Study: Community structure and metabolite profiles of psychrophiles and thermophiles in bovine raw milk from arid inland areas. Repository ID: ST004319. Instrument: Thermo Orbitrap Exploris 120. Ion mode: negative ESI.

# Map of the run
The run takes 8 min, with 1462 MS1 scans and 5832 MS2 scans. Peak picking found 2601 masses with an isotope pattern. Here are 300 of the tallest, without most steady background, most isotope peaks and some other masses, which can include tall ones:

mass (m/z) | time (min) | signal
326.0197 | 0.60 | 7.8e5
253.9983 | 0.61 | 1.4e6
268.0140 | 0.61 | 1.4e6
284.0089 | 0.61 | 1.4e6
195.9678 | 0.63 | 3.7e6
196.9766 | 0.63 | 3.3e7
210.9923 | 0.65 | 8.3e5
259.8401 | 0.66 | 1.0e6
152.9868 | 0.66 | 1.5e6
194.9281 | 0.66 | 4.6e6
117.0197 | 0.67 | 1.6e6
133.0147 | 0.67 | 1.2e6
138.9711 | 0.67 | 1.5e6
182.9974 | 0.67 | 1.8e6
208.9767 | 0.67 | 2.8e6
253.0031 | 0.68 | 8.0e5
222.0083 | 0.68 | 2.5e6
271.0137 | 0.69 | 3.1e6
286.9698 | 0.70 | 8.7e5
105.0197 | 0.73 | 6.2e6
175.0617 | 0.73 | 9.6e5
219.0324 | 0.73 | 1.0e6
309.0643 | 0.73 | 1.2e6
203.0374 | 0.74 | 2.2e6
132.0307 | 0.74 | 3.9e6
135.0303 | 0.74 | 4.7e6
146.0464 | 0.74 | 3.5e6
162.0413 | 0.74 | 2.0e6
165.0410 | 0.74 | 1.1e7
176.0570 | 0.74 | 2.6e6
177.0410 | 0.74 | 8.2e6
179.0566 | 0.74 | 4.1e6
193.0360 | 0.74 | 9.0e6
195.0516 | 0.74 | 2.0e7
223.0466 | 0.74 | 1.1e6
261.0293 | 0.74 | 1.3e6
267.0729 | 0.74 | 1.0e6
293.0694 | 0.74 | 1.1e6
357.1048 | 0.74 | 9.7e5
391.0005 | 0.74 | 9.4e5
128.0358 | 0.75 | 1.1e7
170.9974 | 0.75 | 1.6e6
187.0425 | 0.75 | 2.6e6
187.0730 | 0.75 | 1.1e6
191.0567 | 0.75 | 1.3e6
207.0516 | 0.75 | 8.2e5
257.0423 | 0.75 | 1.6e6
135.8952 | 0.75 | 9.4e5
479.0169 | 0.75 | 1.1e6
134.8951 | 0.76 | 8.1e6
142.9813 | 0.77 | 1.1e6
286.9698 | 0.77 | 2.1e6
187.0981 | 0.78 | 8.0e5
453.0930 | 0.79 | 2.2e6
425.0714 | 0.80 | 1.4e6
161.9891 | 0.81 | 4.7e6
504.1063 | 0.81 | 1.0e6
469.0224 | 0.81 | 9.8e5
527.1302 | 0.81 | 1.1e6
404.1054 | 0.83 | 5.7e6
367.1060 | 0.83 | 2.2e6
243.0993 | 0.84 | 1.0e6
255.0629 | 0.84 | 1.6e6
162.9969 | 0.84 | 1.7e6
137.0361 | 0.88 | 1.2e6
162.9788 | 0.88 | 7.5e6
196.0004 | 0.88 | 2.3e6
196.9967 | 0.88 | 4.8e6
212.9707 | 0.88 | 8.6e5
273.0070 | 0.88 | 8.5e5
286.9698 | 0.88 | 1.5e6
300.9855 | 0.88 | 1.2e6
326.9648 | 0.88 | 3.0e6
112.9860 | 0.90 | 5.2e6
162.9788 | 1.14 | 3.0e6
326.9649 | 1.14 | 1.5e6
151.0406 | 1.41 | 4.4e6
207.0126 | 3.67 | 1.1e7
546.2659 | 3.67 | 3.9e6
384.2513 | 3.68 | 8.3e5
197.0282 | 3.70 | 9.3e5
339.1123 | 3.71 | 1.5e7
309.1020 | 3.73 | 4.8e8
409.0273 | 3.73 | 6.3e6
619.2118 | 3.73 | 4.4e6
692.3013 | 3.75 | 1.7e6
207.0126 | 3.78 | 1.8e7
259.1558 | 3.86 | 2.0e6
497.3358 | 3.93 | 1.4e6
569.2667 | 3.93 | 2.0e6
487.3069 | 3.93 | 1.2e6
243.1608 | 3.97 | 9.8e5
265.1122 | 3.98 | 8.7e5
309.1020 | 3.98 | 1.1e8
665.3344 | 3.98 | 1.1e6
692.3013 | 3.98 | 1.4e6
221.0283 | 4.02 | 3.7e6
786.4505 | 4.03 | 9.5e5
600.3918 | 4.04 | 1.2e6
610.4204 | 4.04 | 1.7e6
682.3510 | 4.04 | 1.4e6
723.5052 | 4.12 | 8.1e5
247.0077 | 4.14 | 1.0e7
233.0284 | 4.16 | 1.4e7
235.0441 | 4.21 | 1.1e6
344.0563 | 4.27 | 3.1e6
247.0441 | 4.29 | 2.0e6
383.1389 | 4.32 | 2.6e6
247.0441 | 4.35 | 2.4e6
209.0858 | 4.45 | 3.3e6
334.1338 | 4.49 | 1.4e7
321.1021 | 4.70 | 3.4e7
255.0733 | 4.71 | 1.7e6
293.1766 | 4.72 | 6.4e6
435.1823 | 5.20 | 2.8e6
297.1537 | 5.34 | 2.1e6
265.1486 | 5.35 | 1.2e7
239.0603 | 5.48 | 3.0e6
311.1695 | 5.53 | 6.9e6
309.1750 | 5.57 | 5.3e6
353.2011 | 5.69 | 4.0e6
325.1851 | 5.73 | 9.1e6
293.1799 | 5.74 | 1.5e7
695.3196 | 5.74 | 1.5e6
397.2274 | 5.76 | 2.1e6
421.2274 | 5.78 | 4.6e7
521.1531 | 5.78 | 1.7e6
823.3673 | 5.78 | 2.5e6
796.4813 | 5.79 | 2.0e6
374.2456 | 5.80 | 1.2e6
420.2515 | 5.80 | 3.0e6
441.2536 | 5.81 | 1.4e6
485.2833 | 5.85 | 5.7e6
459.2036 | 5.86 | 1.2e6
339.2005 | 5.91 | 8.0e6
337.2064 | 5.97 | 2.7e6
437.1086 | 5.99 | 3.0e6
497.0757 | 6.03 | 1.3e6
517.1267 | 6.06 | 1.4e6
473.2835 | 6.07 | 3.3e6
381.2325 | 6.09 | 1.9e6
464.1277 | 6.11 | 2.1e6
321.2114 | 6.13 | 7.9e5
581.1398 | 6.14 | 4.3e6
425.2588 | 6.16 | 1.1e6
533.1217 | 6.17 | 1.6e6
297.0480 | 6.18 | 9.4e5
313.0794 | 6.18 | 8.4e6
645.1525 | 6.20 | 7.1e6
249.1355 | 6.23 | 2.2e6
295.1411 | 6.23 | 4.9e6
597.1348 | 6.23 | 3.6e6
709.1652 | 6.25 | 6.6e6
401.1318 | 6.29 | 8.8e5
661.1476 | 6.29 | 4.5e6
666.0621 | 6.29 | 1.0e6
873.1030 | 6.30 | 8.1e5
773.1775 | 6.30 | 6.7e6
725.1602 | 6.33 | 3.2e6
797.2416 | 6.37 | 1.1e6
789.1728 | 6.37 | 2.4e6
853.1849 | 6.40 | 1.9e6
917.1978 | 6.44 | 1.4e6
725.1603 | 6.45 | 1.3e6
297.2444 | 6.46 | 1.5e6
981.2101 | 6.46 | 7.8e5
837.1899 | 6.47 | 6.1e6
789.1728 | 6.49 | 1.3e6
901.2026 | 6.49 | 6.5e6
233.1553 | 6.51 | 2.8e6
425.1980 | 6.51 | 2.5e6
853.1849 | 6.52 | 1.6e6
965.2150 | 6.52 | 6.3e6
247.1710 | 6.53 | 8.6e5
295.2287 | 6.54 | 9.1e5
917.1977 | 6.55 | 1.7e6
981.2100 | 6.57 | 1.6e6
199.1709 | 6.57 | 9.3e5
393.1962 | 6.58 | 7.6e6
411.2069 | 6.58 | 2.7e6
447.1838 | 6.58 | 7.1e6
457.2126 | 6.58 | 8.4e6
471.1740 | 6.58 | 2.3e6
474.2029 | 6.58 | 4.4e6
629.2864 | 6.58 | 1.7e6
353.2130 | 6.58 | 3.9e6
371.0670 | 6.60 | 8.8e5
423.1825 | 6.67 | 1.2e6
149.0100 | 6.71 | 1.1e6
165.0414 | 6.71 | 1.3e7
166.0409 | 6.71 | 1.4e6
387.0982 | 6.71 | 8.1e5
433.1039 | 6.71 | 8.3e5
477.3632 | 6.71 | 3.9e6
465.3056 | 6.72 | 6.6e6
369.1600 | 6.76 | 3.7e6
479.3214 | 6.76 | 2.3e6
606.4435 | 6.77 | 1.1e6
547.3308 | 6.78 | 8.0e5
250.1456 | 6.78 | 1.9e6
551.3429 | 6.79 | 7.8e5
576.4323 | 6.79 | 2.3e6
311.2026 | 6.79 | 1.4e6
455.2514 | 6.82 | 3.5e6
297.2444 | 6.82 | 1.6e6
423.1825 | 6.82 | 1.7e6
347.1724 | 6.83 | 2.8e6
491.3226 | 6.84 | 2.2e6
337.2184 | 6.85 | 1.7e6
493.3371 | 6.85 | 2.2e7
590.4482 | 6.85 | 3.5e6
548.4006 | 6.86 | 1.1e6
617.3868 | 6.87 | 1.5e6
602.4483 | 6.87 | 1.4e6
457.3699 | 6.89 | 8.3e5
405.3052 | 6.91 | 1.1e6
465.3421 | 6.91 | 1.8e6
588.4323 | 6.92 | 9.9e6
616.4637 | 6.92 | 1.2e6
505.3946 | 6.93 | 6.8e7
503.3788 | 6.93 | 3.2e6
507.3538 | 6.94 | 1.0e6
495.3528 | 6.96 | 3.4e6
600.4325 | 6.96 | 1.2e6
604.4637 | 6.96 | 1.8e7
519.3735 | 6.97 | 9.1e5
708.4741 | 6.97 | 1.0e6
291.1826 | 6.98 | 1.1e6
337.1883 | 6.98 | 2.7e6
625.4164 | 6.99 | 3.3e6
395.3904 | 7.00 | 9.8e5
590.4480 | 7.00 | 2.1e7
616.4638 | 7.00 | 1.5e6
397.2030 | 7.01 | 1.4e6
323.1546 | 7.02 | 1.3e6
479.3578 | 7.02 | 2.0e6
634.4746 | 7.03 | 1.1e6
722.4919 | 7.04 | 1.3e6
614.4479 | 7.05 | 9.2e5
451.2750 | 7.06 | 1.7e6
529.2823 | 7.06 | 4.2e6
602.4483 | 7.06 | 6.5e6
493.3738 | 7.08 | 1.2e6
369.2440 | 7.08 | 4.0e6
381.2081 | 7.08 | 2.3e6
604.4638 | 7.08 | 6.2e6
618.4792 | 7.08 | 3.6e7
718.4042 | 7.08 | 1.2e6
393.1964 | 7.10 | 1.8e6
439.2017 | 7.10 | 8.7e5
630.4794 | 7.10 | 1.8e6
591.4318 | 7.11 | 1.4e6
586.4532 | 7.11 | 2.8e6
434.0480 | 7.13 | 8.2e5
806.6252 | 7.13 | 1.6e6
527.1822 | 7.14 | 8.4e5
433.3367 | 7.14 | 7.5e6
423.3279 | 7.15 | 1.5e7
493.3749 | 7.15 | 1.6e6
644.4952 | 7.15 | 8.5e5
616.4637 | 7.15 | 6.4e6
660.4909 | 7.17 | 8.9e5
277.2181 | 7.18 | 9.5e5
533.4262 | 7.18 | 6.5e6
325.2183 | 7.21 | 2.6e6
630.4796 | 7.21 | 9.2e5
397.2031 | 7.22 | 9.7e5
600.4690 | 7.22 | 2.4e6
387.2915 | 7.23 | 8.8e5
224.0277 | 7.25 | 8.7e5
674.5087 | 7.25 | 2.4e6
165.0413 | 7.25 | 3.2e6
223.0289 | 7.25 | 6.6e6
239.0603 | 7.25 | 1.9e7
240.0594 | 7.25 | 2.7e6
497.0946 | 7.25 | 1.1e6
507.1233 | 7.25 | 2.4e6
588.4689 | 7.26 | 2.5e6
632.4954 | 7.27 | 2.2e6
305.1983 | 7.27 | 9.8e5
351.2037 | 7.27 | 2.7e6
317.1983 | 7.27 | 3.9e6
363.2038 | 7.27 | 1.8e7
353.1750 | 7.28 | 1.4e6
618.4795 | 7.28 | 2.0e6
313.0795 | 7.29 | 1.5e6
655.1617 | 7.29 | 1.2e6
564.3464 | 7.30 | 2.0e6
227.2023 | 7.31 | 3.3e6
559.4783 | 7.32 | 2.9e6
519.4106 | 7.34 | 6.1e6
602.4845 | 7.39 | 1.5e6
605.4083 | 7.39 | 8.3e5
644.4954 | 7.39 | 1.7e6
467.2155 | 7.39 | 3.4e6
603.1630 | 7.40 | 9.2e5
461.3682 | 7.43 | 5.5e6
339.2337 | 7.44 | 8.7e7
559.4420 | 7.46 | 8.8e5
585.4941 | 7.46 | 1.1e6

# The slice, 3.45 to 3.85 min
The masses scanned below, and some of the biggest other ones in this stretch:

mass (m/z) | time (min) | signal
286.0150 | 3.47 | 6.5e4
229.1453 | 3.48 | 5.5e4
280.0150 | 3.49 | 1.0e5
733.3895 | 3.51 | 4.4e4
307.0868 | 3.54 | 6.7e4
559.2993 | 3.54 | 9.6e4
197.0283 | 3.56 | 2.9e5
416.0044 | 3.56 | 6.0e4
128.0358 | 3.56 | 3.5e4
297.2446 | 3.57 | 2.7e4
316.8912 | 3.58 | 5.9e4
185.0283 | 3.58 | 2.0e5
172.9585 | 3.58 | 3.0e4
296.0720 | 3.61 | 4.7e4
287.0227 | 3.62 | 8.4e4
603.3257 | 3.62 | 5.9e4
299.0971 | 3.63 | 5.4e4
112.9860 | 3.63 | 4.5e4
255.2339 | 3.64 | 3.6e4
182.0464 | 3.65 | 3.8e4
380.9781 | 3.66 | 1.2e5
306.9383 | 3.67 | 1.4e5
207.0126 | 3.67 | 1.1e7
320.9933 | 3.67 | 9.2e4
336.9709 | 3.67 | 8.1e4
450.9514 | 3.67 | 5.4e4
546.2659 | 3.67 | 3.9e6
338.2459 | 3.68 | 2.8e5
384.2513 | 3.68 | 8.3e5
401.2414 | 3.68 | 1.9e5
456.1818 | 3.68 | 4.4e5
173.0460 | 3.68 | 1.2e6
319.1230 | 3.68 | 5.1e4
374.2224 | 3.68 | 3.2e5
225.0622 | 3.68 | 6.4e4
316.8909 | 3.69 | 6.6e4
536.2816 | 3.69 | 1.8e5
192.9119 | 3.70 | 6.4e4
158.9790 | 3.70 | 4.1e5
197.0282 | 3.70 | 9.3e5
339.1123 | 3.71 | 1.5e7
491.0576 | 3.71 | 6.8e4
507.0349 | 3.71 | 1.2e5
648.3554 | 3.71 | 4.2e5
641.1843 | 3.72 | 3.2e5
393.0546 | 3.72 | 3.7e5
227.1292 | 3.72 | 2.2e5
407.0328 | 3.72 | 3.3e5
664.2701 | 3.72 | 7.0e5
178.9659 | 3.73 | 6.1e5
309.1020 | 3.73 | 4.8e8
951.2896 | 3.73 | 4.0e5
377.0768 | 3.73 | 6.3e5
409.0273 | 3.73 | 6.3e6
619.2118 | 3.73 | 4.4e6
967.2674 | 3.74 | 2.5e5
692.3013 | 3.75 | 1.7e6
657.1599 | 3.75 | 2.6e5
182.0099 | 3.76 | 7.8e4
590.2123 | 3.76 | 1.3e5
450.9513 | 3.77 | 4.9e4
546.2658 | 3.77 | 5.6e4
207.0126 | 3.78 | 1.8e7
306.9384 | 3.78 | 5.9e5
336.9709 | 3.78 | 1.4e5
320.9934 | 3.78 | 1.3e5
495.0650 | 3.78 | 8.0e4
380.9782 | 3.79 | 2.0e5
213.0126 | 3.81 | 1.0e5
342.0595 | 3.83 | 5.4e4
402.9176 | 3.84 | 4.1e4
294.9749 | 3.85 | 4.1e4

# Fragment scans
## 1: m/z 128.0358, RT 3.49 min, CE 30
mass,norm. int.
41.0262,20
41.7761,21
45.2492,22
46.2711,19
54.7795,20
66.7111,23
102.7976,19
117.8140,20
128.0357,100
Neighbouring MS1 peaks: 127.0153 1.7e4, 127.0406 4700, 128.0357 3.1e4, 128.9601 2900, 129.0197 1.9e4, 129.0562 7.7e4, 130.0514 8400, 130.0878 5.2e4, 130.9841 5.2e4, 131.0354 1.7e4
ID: The ion is C5H6NO3-. This scan alone may not settle the call. Much of the strong signal is not assigned to this ion.

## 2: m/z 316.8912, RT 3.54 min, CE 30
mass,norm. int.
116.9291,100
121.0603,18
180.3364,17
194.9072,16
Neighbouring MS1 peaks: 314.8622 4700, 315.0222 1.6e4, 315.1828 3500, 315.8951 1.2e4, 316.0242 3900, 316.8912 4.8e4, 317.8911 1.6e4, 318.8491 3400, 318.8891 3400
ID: Reads as inorganic or metal-containing ion. This scan alone may not settle the call. (p = 0.78)

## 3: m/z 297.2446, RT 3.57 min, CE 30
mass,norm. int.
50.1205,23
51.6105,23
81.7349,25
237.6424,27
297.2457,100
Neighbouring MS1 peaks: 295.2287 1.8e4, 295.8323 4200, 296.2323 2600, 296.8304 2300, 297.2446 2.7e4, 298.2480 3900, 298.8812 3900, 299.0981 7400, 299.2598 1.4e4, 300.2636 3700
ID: Tentative composition C18H33O3-. This scan alone may not settle the call.

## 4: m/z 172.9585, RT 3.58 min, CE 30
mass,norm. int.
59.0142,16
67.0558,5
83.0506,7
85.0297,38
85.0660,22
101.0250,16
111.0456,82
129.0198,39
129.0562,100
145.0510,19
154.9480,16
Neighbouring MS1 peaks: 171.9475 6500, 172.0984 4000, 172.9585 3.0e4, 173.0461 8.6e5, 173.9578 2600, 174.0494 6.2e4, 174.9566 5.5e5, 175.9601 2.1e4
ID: No confident match or formula. The spectrum may be mixed.

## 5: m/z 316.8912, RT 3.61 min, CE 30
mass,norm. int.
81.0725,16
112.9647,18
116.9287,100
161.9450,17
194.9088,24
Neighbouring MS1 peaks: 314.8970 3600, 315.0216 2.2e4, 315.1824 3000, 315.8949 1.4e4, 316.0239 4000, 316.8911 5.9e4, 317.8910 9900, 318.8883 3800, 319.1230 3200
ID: Reads as inorganic or metal-containing ion. (p = 0.65)

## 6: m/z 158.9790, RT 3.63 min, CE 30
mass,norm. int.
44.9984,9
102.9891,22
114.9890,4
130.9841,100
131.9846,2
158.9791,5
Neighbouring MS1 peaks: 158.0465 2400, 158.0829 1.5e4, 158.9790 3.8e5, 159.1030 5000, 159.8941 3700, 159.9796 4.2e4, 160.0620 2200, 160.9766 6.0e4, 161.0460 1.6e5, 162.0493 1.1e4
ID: Likely magnesium adduct ion: MgC3H3O6-. (p = 0.86)

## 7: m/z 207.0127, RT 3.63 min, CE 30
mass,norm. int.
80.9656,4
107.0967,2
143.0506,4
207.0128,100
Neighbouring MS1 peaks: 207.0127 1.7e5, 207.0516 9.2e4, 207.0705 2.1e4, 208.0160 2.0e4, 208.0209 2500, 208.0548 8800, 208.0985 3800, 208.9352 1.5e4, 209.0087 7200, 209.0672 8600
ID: Ion C10H7O3S-, likely [M-H]- of C10H8O3S; structure open. (p = 0.85).
Fragment ions:
207.0128 precursor
143.0506 C10H7O- loss of O2S
80.9656 HO3S-
Chance of each structure for C10H8O3S [M-H]-:
2-Naphthalenesulfonic acid, O=S(=O)(O)c1ccc2ccccc2c1 0.34
1-naphthalenesulfonate, O=S(=O)(O)c1cccc2ccccc12 0.09
something else 0.57

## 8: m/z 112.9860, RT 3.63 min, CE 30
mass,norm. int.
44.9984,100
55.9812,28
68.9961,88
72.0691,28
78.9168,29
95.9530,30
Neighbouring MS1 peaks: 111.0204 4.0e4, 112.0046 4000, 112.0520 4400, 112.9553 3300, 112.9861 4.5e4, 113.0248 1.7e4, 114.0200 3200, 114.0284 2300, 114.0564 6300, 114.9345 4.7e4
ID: The ion is C2F3O2-. Much of the strong signal is not assigned to this ion.

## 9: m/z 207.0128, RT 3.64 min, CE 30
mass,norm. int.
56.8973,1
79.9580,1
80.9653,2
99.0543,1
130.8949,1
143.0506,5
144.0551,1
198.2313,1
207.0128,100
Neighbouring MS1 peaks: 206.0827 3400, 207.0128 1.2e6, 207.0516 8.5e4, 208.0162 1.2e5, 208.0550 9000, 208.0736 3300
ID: [M-H]- of C10H8O3S; best candidate, uncertain: 1-naphthalenesulfonate, O=S(=O)(O)c1cccc2ccccc12. (p = 0.61).
Fragment ions:
207.0128 precursor
143.0506 C10H7O- loss of O2S
80.9653 HO3S-
Chance of each structure for C10H8O3S [M-H]-:
1-naphthalenesulfonate, O=S(=O)(O)c1cccc2ccccc12 0.61
2-Naphthalenesulfonic acid, O=S(=O)(O)c1ccc2ccccc2c1 0.34
something else 0.05

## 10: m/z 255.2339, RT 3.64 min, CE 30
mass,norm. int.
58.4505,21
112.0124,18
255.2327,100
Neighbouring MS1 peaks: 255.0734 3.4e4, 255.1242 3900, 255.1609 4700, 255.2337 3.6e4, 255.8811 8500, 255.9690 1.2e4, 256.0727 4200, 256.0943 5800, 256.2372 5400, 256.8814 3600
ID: Tentative composition C16H31O2-. This scan alone may not settle the call. The spectrum may be mixed.

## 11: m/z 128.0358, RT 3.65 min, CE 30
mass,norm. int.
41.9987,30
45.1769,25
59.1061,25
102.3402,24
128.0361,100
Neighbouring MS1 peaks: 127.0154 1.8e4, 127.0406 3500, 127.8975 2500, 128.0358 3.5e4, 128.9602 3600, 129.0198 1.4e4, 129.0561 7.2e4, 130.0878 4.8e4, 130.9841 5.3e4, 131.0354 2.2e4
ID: The ion is C5H6NO3-. This scan alone may not settle the call.

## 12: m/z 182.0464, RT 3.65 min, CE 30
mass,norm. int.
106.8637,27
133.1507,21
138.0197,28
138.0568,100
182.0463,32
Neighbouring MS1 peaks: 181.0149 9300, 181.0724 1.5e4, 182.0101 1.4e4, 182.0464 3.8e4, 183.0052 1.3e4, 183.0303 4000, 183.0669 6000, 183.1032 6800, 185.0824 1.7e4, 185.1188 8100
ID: Ion C8H8NO4-, likely [M-H]- of C8H9NO4; structure open. (p = 0.97).
Fragment ions:
182.0463 precursor
138.0568 C7H8NO2- loss of CO2
138.0197 C6H4NO3- loss of C2H4O

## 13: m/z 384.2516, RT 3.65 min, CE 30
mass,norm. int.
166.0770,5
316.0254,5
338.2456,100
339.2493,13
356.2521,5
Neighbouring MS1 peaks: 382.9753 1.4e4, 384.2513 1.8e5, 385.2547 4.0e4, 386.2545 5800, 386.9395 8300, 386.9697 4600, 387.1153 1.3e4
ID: The ion is C19H34N3O5-. (p = 0.93).
Fragment ions:
338.2456 C18H32N3O3- loss of CH2O2

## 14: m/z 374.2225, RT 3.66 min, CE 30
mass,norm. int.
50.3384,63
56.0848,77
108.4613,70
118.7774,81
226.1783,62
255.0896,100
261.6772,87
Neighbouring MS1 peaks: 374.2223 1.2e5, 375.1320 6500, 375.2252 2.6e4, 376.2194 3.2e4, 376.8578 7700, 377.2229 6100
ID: Elutes with scan 13, and the two masses fit one molecule, C18H33N3O3, as [M+HCOO]- there and [M+Cl]- here. The ion is then C18H33ClN3O3-.

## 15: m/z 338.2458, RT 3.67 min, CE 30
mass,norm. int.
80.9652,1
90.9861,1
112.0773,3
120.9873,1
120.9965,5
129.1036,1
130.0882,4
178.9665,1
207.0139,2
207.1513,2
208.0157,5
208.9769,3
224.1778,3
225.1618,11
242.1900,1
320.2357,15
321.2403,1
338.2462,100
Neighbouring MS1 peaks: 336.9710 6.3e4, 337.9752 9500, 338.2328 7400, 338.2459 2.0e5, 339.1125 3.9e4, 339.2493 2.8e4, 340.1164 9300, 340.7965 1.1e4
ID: Appears at about the same time as scan 13, and the two masses fit one molecule, C18H33N3O3, as [M+HCOO]- there and [M-H]- here. That would make the ion C18H32N3O3-.
Fragment ions:
338.2462 precursor
320.2357 C18H30N3O2- loss of H2O
225.1618 C12H21N2O2-
224.1778 C12H22N3O-
207.1513 C12H19N2O-
130.0882 C6H12NO2-
129.1036 C6H13N2O-
112.0773 C6H10NO-
Chance of each structure for C18H33N3O3 [M-H]-:
O=C1CCCCCNC(=O)CCCCCNC(=O)CCCCCN1 0.34
something else 0.66

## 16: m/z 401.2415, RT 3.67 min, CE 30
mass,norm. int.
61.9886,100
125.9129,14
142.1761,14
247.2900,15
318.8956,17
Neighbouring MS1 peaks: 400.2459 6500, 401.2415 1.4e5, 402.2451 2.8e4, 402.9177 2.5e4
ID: Comes out with scan 15, and the two masses fit one molecule, C18H33N3O3, as [M-H]- there and [M+NO3]- here. Going by this scan only: Ranked ion formulas (unconfirmed): C18H33N4O6-, score 0.12.

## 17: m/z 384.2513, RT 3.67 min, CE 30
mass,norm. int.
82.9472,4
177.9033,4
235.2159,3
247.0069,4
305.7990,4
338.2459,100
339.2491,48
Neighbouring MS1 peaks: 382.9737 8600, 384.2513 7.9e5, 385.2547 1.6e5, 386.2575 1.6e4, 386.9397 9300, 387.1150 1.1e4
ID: Appears at about the same time as scan 15, and together they fit one molecule, C18H33N3O3, as [M-H]- there and [M+HCOO]- here. That would make the ion C19H34N3O5-.
Fragment ions:
338.2459 C18H32N3O3- loss of CH2O2

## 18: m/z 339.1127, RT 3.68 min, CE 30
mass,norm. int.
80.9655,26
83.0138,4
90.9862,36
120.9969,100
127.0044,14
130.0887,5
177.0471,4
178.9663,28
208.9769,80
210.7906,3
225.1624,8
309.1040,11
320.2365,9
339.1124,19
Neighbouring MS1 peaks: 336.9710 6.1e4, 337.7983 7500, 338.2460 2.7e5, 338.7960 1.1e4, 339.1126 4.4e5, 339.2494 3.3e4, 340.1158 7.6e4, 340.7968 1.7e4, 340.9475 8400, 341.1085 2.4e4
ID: Precursor ion composition C13H23O8S-; no structure assigned.
Fragment ions:
339.1124 precursor
208.9769 C5H5O7S-
178.9663 C4H3O6S-
127.0044 C5H3O4-
120.9969 C3H5O3S-
90.9862 C2H3O2S-
83.0138 C4H3O2-
80.9655 HO3S-

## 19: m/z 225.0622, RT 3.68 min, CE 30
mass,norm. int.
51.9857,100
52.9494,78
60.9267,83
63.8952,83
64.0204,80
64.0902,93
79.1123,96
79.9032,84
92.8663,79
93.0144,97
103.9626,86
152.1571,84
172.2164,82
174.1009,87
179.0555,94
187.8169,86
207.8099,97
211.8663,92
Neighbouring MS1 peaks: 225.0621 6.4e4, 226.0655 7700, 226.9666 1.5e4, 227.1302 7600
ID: Tentative composition C7H13O8-. Much of the strong signal is not assigned to this ion.

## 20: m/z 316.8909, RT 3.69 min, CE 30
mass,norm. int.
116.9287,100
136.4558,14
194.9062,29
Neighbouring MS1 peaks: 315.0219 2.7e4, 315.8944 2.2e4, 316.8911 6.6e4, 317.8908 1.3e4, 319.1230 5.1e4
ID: Reads as inorganic or metal-containing ion. (p = 0.80)

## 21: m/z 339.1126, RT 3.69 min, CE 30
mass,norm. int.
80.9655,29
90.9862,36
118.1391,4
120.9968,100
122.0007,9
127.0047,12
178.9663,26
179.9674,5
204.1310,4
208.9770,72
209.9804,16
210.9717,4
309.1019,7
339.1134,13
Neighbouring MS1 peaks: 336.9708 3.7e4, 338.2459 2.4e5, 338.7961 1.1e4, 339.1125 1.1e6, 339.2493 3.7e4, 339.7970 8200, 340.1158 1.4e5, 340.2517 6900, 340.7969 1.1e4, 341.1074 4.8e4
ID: Level 4: C13H23O8S-.
Fragment ions:
339.1134 precursor
309.1019 C12H21O7S- loss of CH2O
208.9770 C5H5O7S-
178.9663 C4H3O6S-
127.0047 C5H3O4-
120.9968 C3H5O3S-
90.9862 C2H3O2S-
80.9655 HO3S-

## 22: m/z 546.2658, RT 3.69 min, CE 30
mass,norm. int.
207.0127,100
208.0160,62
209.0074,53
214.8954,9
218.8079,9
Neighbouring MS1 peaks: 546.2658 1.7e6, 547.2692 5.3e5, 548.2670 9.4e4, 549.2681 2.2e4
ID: Ranked ion formulas (unconfirmed): C28H40N3O6S-, score 0.24.

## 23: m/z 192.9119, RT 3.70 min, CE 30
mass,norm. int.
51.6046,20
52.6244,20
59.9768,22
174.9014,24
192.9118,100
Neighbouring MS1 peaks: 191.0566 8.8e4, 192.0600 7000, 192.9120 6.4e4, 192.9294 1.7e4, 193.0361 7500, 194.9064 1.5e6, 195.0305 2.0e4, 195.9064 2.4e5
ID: Reads as inorganic or metal-containing ion. This scan alone may not settle the call. (p = 0.78)

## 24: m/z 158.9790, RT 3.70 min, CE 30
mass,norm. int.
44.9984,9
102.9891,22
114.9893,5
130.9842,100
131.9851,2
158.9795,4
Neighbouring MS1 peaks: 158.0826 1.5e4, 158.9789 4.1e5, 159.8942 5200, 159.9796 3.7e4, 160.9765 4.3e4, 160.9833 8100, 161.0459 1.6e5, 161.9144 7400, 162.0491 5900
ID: Likely magnesium adduct ion: MgC3H3O6-. (p = 0.86)

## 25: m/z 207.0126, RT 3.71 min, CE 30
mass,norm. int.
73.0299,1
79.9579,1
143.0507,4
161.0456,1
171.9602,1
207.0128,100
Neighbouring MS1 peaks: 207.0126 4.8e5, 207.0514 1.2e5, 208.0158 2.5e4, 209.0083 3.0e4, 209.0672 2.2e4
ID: [M-H]- of C10H8O3S; best candidate, uncertain: 2-Naphthalenesulfonic acid, O=S(=O)(O)c1ccc2ccccc2c1. (p = 0.69).
Fragment ions:
207.0128 precursor
143.0507 C10H7O- loss of O2S
Chance of each structure for C10H8O3S [M-H]-:
2-Naphthalenesulfonic acid, O=S(=O)(O)c1ccc2ccccc2c1 0.69
1-naphthalenesulfonate, O=S(=O)(O)c1cccc2ccccc12 0.25
something else 0.06

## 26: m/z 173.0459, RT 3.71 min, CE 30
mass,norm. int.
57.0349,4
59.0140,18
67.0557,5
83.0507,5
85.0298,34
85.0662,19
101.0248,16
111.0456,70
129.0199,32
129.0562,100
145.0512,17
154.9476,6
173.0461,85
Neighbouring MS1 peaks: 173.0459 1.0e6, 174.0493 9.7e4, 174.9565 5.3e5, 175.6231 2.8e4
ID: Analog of 3-Hydroxyglutaric acid (O=C(O)CC(O)CC(=O)O); mass difference +26.0157, +C2H2. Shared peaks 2, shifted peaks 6. Formula C7H10O5, [M-H]-. Treat the relationship as a lead only.
Fragment ions:
173.0461 precursor
129.0562 C6H9O3- loss of CO2
129.0199 C5H5O4- loss of C2H4O
111.0456 C6H7O2- loss of CH2O3
101.0248 C4H5O3- loss of C3H4O2
85.0298 C4H5O2- loss of C3H4O3
83.0507 C5H7O- loss of C2H2O4
67.0557 C5H7-
59.0140 C2H3O2-
57.0349 C3H5O-

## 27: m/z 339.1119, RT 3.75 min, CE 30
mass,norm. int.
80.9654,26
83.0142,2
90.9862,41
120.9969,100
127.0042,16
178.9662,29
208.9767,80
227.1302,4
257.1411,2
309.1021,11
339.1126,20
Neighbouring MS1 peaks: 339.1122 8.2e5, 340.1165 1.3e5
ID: Ranked ion formulas (unconfirmed): C13H23O8S-, score 0.57. Under C13H23O8S-: assigned product ions: 309.1021 C12H21O7S-, 208.9767 C5H5O7S-, 178.9662 C4H3O6S-, 127.0042 C5H3O4-, 120.9969 C3H5O3S-, 90.9862 C2H3O2S-, 80.9654 HO3S-. Neutral losses: CH2O to 309.1021.

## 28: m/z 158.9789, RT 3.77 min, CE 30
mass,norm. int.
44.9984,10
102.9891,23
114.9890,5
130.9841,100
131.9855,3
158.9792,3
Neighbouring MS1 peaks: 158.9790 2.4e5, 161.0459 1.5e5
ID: Likely magnesium adduct ion: MgC3H3O6-. (p = 0.86)

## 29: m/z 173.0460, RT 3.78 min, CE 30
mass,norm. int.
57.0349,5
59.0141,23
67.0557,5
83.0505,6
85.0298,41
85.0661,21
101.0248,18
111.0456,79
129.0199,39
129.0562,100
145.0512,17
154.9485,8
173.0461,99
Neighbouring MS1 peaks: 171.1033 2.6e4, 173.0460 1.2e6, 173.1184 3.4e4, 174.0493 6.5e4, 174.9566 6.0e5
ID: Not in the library, but it fragments like 3-Hydroxyglutaric acid (O=C(O)CC(O)CC(=O)O) offset by +26.0157 = +C2H2. 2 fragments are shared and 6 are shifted. Likely C7H10O5, observed as [M-H]-. The formula is firmer than the structure.
Fragment ions:
173.0461 precursor
129.0562 C6H9O3- loss of CO2
129.0199 C5H5O4- loss of C2H4O
111.0456 C6H7O2- loss of CH2O3
101.0248 C4H5O3- loss of C3H4O2
85.0298 C4H5O2- loss of C3H4O3
83.0505 C5H7O- loss of C2H2O4
67.0557 C5H7-
59.0141 C2H3O2-
57.0349 C3H5O-

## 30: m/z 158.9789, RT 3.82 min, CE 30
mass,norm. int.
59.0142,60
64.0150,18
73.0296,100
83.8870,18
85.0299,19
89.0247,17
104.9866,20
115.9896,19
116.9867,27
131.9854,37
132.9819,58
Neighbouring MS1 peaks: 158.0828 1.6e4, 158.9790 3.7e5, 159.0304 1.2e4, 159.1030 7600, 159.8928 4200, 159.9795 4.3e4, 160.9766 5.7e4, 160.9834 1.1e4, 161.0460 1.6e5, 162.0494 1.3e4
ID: Likely magnesium adduct ion: MgC3H3O6-. This scan alone may not settle the call. (p = 0.84)

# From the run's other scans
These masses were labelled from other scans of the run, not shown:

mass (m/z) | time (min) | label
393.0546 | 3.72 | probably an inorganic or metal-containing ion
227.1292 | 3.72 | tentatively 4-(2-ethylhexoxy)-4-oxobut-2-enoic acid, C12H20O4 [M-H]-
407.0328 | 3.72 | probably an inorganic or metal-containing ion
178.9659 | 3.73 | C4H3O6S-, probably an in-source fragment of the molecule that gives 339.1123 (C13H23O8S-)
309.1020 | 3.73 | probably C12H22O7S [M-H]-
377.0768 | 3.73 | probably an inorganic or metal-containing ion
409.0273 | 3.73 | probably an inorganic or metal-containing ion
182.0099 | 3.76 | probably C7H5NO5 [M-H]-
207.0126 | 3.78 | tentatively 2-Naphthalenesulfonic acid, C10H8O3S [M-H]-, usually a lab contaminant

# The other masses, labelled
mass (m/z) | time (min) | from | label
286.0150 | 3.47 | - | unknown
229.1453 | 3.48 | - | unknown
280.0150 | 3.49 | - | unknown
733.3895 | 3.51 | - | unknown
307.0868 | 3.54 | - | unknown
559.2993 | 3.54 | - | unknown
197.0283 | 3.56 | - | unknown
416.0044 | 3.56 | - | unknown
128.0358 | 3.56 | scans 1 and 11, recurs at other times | probably C5H6NO3- (the spectrum may be mixed) (perhaps background, or a peak's tail)
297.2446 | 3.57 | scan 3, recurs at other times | tentatively C18H33O3- (perhaps background, or a peak's tail)
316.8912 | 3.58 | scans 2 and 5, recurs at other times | probably an inorganic or metal-containing ion (perhaps background, or a peak's tail)
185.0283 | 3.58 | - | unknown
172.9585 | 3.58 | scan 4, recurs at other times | unknown (perhaps background, or a peak's tail)
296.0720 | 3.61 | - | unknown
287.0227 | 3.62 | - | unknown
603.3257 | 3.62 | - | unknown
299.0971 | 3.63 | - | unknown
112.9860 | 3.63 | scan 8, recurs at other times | probably C2F3O2- (the spectrum may be mixed) (perhaps background, or a peak's tail)
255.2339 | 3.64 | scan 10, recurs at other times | tentatively C16H31O2- (the spectrum may be mixed) (perhaps background, or a peak's tail)
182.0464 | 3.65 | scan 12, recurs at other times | probably C8H9NO4 [M-H]- (perhaps background, or a peak's tail)
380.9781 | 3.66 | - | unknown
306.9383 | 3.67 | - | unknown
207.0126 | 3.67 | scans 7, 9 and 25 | tentatively 1-naphthalenesulfonate, C10H8O3S [M-H]-, usually a lab contaminant
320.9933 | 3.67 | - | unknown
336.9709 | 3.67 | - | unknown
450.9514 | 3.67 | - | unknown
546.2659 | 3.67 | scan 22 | unknown
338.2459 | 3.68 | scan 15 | probably C18H33N3O3 [M-H]-
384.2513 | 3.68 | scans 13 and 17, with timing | probably [M+HCOO]- of the molecule that gives 338.2459 (C18H33N3O3)
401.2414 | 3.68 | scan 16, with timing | probably [M+NO3]- of the molecule that gives 338.2459 (C18H33N3O3)
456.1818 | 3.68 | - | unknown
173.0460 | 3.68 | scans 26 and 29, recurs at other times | probably C7H10O5 [M-H]- (perhaps background, or a peak's tail)
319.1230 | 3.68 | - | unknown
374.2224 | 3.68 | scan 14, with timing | probably [M+Cl]- of the molecule that gives 338.2459 (C18H33N3O3)
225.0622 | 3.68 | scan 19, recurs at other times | tentatively C7H13O8- (the spectrum may be mixed) (perhaps background, or a peak's tail)
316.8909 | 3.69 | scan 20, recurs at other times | probably an inorganic or metal-containing ion (perhaps background, or a peak's tail)
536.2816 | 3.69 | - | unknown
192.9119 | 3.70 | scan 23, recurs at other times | probably an inorganic or metal-containing ion (perhaps background, or a peak's tail)
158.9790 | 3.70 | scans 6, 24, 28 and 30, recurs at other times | probably a magnesium adduct ion (perhaps background, or a peak's tail)
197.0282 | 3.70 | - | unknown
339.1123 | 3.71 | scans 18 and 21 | C13H23O8S-
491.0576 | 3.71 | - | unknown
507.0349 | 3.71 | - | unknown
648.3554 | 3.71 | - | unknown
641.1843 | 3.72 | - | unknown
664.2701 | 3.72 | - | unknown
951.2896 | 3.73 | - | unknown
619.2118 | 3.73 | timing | probably [2M-H]- of the molecule that gives 309.1020 (C12H22O7S)
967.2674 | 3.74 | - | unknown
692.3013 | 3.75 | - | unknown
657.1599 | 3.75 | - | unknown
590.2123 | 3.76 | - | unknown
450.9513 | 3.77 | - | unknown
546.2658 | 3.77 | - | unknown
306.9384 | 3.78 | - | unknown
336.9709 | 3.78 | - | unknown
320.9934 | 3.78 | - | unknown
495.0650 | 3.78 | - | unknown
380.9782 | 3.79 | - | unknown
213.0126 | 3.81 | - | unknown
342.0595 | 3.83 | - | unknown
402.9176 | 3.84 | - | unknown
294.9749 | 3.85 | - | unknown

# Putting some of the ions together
- At 3.68 min, 4 masses probably come from one molecule, C18H33N3O3: 338.2459 [M-H]-, 384.2513 [M+HCOO]-, 374.2224 [M+Cl]- and 401.2414 [M+NO3]-.
- At 3.73 min, 2 masses probably come from one molecule, C12H22O7S: 309.1020 [M-H]- and 619.2118 [2M-H]-.